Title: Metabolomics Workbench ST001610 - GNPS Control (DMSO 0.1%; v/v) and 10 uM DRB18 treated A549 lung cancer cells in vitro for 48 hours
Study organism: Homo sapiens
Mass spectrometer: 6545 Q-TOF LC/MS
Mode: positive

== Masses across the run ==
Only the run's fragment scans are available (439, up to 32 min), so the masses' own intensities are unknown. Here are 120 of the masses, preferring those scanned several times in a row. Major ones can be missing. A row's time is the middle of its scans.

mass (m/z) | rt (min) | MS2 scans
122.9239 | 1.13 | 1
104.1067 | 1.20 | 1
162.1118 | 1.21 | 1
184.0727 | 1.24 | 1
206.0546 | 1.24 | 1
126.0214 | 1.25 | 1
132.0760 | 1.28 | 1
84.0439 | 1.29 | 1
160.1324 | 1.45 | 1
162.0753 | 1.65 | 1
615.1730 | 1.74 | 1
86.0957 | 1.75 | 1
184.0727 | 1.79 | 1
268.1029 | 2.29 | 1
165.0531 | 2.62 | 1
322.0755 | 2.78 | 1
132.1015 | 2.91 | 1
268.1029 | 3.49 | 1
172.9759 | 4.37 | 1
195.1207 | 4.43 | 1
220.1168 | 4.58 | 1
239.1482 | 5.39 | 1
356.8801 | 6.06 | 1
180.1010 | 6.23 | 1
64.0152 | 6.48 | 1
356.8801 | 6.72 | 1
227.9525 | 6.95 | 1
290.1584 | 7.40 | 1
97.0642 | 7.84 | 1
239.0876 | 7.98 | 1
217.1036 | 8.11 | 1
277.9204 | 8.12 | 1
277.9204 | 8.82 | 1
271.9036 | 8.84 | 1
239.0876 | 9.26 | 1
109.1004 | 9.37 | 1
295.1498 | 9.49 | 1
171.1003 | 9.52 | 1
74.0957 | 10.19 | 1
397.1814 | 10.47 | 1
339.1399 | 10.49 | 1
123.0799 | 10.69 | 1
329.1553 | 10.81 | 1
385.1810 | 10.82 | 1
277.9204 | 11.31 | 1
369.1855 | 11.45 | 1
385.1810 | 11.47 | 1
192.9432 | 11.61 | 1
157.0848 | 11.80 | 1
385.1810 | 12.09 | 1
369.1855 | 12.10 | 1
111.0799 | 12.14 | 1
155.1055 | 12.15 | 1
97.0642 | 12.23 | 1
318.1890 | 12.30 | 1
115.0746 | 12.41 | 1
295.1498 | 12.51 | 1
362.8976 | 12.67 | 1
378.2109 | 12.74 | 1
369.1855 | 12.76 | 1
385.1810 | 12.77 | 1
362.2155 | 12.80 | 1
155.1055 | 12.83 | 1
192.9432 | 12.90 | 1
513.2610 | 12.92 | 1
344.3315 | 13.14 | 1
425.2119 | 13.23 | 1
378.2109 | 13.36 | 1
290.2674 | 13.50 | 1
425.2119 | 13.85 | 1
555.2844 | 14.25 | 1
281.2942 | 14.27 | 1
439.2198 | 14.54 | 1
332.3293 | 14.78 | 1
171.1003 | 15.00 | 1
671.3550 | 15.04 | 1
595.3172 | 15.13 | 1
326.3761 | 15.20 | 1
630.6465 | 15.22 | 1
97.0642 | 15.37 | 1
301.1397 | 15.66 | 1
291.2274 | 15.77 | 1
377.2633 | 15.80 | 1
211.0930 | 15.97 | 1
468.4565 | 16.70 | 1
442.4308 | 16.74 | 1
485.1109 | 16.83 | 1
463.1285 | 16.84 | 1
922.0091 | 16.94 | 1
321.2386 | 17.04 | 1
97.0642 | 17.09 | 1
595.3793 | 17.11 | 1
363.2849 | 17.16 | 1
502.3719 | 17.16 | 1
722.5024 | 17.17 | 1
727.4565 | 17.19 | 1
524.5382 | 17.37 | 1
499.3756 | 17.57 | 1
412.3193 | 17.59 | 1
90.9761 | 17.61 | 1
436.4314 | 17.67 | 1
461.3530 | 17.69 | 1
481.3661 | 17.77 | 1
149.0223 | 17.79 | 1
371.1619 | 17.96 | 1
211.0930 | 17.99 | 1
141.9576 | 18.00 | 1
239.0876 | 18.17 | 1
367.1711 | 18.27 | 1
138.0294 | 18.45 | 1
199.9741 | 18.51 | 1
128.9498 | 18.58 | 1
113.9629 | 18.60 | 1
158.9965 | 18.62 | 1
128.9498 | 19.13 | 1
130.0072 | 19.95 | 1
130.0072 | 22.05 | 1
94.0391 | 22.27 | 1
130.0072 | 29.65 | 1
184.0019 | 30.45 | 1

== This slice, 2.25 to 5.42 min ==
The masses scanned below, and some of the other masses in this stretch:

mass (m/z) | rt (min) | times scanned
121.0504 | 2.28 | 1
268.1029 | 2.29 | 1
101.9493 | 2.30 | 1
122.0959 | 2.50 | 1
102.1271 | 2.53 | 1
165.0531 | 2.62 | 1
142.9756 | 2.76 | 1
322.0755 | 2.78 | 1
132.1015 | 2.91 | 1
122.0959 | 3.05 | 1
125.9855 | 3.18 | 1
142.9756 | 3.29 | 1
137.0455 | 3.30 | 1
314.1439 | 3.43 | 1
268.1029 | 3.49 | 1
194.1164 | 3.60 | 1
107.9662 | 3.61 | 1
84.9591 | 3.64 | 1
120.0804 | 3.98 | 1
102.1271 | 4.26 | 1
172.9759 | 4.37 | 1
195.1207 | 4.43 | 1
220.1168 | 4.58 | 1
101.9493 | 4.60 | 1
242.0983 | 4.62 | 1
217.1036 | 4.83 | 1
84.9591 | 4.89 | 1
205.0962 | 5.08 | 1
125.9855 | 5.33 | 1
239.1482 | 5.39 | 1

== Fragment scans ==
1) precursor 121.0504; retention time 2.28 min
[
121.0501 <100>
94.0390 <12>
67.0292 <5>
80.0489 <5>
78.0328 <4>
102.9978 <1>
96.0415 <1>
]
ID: [M+H]+ of C5H4N4; best candidate, uncertain: Purine, c1ncc2nc[nH]c2n1. Confidence 0.56.
Peak assignments:
  67.0292 C3H3N2+ (C2H2N2 lost)
  94.0390 C4H4N3+ (HCN lost)
  121.0501 precursor
Structure candidates for C5H4N4 [M+H]+, most likely first:
  Purine, c1ncc2nc[nH]c2n1 0.56
  not listed 0.44

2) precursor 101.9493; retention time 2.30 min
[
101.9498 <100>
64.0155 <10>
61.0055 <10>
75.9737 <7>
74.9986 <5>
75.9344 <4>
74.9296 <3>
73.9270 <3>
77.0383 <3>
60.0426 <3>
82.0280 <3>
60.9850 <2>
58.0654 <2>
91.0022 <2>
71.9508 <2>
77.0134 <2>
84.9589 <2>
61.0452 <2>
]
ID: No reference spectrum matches. No confident formula.

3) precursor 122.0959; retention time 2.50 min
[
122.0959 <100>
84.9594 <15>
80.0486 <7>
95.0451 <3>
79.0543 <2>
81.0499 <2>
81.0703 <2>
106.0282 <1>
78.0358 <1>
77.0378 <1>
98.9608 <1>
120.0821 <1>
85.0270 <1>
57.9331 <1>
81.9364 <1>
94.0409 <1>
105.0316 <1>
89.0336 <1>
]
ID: Composition C8H12N+; not identified further. This scan alone may not settle the call.

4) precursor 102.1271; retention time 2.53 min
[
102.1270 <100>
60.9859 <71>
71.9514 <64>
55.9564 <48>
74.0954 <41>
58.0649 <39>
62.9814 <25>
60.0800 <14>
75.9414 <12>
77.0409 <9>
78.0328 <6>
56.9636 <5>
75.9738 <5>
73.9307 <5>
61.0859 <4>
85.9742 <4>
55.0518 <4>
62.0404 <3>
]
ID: Ion C6H16N+, likely [M+H]+ of C6H15N; structure open.

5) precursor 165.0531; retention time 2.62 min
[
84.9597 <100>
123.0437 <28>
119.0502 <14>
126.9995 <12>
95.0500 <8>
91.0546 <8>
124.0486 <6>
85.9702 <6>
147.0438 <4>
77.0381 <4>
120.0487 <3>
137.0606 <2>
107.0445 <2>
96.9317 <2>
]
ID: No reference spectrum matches. No confident formula. Small ions: 95.0500 C6H7O+, 91.0546 C7H7+.

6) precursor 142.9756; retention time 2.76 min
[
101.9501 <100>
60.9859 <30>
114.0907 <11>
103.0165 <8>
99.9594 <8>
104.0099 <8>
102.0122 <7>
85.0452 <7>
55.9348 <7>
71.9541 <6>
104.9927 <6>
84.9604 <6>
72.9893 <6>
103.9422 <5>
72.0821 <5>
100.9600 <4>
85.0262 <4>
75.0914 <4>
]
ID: Reads as inorganic or metal-containing ion. Confidence 0.80.

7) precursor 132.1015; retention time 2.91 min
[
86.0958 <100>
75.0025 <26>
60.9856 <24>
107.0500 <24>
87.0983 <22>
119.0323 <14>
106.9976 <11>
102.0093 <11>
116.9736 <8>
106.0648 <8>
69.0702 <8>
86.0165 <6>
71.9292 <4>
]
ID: Tentative composition C6H14NO2+. Much of the strong signal is not assigned to this ion.

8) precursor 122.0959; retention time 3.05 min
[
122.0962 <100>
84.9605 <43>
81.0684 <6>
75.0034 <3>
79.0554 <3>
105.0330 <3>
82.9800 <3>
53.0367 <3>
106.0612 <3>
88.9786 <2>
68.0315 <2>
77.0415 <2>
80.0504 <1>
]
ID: Tentative composition C8H12N+.

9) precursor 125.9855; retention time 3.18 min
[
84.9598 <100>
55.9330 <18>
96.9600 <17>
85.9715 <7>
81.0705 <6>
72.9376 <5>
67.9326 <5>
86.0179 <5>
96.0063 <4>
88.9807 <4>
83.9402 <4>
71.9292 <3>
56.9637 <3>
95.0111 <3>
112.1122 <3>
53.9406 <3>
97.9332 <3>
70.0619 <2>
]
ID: Reads as inorganic or metal-containing ion. Confidence 0.80.

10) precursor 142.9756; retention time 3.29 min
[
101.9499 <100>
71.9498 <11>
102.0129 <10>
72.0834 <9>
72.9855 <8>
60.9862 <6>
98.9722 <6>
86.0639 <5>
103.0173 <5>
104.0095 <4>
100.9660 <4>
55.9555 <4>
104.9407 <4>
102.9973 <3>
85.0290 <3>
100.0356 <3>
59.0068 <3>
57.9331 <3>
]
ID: Reads as inorganic or metal-containing ion. Confidence 0.80.

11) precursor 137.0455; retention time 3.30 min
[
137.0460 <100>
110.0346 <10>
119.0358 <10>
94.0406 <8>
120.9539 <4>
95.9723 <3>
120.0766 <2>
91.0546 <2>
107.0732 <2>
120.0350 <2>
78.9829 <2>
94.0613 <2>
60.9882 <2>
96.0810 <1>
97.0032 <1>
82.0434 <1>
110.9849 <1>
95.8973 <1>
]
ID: Ion C5H5N4O+, likely [M+H]+ of C5H4N4O; structure open.

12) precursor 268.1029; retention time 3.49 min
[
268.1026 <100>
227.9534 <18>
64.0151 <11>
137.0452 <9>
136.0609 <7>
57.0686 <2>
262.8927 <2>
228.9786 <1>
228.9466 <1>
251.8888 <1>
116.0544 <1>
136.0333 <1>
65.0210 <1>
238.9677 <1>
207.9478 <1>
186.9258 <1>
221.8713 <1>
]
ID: Tentative composition C10H14N5O4+. This scan alone may not settle the call. Confidence 0.64.
Peak assignments:
  137.0452 C5H5N4O+
  268.1026 precursor

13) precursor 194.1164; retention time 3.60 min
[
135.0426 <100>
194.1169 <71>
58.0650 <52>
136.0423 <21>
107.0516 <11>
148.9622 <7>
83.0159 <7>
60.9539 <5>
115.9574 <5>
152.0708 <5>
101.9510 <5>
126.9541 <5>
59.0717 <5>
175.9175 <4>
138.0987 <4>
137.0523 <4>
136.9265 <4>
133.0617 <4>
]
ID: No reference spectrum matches. No confident formula. Losses from the precursor: C3H9N to 135.0426. Small ions: 152.0708 C8H10NO2+, 58.0650 C3H8N+.

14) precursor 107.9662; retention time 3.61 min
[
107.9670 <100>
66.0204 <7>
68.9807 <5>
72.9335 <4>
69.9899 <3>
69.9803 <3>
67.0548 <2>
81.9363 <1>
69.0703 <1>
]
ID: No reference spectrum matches. No confident formula.

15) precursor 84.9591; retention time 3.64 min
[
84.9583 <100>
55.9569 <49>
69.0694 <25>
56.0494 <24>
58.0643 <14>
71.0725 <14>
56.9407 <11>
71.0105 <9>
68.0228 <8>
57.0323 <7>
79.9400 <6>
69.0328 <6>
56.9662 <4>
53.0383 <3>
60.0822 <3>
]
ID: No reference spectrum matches. No confident formula.

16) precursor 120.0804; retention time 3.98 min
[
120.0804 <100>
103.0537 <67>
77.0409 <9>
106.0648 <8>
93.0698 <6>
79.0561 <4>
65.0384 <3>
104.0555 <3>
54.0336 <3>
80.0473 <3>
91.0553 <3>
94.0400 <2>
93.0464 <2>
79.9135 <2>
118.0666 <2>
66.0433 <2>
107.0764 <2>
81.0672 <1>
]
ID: Tentative composition C8H10N+. This ion alone may not settle the call. Confidence 0.52.
Peak assignments:
  65.0384 C5H5+ (C3H5N lost)
  93.0698 C7H9+ (HCN lost)
  103.0537 C8H7+ (NH3 lost)
  120.0804 precursor

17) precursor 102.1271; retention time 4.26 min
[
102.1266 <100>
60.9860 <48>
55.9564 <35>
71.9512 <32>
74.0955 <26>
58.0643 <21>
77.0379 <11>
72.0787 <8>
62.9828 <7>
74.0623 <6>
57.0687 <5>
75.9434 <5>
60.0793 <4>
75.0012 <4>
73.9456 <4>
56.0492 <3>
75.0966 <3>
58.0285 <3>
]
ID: Ion C6H16N+, likely [M+H]+ of C6H15N; structure open.

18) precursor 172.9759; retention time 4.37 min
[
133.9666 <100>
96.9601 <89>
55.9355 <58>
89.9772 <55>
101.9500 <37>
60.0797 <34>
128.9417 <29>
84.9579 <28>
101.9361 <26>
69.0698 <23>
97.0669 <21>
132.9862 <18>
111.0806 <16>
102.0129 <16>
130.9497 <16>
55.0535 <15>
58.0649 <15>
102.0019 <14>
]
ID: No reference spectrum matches. No confident formula.

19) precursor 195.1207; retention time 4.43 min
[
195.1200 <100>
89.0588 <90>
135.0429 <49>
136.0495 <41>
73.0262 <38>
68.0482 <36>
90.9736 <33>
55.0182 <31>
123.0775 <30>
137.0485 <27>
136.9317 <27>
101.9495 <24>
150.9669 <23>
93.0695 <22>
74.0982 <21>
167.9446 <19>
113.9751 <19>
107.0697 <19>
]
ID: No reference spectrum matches. No confident formula. Small ions: 107.0697 C4H11O3+, 93.0695 C7H9+, 89.0588 C4H9O2+. Often a marker: 89.0588 (polyethylene glycol unit); isomers are possible.

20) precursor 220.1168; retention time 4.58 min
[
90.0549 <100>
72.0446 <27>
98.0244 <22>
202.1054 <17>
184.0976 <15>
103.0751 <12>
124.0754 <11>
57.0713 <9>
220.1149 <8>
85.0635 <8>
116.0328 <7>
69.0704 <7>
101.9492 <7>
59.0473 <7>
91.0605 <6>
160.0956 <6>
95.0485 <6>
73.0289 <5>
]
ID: Likely pantothenic acid, CC(C)(CO)C(O)C(=O)NCCC(=O)O (C9H17NO5, [M+H]+). Confidence 0.85.
Peak assignments:
  69.0704 C5H9+
  72.0446 C3H6NO+
  73.0289 C3H5O2+
  90.0549 C3H8NO2+
  95.0485 C6H7O+
  98.0244 C4H4NO2+
  103.0751 C5H11O2+
  124.0754 C7H10NO+
  160.0956 C7H14NO3+ (C2H4O2 lost)
  184.0976 C9H14NO3+ (2 H2O lost)
Structure candidates for C9H17NO5 [M+H]+, most likely first:
  pantothenic acid, CC(C)(CO)C(O)C(=O)NCCC(=O)O 0.85
  not listed 0.15

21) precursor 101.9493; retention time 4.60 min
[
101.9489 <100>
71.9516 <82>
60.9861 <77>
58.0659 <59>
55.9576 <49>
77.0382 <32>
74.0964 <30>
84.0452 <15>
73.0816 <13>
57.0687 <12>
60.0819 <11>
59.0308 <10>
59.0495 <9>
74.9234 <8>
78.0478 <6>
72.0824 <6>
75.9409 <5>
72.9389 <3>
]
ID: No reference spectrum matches. No confident formula.

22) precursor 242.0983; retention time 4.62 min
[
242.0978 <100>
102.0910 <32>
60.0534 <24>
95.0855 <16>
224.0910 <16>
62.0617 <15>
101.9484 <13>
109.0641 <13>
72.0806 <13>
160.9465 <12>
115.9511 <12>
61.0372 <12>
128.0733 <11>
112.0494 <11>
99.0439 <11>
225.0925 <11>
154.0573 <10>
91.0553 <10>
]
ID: Comes out with scan 20, and the two masses fit one molecule, C9H17NO5, as [M+H]+ there and [M+Na]+ here. From this scan alone: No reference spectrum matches. No confident formula. Small ions: 112.0494 C4H6N3O+, 72.0806 C4H10N+.

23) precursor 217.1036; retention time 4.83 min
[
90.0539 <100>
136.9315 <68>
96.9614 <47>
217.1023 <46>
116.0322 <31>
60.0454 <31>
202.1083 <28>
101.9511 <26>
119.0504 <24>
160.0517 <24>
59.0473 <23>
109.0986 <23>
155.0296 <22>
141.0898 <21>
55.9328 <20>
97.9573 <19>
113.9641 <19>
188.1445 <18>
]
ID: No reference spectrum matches. No confident formula.

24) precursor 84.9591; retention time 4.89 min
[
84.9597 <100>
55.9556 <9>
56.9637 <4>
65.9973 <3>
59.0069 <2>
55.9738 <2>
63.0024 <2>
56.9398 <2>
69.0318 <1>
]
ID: Reads as inorganic or metal-containing ion. Confidence 0.80.

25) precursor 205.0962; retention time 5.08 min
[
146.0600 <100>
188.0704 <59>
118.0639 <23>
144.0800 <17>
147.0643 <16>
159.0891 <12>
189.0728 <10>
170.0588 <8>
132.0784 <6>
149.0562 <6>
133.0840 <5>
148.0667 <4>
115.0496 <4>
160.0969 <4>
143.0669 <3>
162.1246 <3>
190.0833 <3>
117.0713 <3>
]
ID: Likely Tryptophan, NC(Cc1c[nH]c2ccccc12)C(=O)O (C11H12N2O2, [M+H]+). Confidence 0.82.
Peak assignments:
  118.0639 C8H8N+ (C3H5NO2 lost)
  144.0800 C10H10N+ (CH3NO2 lost)
  146.0600 C9H8NO+ (C2H5NO lost)
  170.0588 C11H8NO+ (H2O + NH3 lost)
  188.0704 C11H10NO2+ (NH3 lost)
Structure candidates for C11H12N2O2 [M+H]+, most likely first:
  Tryptophan, NC(Cc1c[nH]c2ccccc12)C(=O)O 0.82
  not listed 0.18

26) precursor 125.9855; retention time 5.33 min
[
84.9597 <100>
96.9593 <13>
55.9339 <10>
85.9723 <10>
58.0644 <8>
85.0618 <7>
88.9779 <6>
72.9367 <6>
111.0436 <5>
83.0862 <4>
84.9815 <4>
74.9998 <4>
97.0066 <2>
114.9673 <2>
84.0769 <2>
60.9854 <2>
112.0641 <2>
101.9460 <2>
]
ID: Reads as inorganic or metal-containing ion. Confidence 0.80.

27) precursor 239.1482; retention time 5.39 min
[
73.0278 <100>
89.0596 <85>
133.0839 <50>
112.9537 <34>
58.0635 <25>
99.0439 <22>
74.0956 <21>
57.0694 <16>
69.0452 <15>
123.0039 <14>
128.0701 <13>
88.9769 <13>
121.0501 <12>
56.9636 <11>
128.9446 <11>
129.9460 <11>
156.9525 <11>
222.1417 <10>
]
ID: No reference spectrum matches. No confident formula. Small ions: 89.0596 C4H9O2+, 74.0956 C4H12N+, 69.0452 C3H5N2+, 57.0694 C4H9+. Often a marker: 89.0596 (polyethylene glycol unit); isomers are possible.

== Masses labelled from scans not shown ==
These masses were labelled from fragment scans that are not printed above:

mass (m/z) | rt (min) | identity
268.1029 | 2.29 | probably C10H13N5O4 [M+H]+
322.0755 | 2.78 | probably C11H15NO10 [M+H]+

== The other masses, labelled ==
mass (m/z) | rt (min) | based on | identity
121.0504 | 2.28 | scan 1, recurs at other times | tentatively Purine, C5H4N4 [M+H]+ (perhaps background, or a peak's tail)
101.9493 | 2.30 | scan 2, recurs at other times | unknown (perhaps background, or a peak's tail)
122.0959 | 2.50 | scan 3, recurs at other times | probably C8H12N+ (perhaps background, or a peak's tail)
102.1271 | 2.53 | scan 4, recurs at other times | probably C6H15N [M+H]+ (perhaps background, or a peak's tail)
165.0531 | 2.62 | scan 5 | unknown
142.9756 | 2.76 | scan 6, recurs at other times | probably an inorganic or metal-containing ion (perhaps background, or a peak's tail)
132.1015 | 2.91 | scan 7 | tentatively C6H14NO2+ (the spectrum may be mixed)
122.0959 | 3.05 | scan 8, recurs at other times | tentatively C8H12N+ (perhaps background, or a peak's tail)
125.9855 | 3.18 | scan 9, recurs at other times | probably an inorganic or metal-containing ion (perhaps background, or a peak's tail)
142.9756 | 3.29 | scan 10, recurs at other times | probably an inorganic or metal-containing ion (perhaps background, or a peak's tail)
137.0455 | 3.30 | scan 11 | probably C5H4N4O [M+H]+
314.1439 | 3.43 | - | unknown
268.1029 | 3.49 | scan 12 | tentatively C10H14N5O4+
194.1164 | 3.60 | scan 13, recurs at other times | unknown (perhaps background, or a peak's tail)
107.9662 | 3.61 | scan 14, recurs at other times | unknown (perhaps background, or a peak's tail)
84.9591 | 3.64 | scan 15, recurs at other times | unknown (perhaps background, or a peak's tail)
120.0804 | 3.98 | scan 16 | tentatively C8H10N+
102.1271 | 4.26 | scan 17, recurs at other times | probably C6H15N [M+H]+ (perhaps background, or a peak's tail)
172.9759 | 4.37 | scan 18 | unknown
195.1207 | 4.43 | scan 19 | unknown
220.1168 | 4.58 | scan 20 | likely pantothenic acid, C9H17NO5 [M+H]+
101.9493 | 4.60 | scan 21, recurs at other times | unknown (perhaps background, or a peak's tail)
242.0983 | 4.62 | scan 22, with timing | probably [M+Na]+ of the molecule that gives 220.1168 (likely pantothenic acid)
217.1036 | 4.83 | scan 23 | unknown
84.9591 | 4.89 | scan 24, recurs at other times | probably an inorganic or metal-containing ion (perhaps background, or a peak's tail)
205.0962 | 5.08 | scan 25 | likely Tryptophan, C11H12N2O2 [M+H]+
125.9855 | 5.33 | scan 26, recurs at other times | probably an inorganic or metal-containing ion (perhaps background, or a peak's tail)
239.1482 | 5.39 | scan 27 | unknown

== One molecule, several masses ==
- At 4.58 min, 2 masses probably come from one molecule, likely pantothenic acid (C9H17NO5): 220.1168 [M+H]+ and 242.0983 [M+Na]+.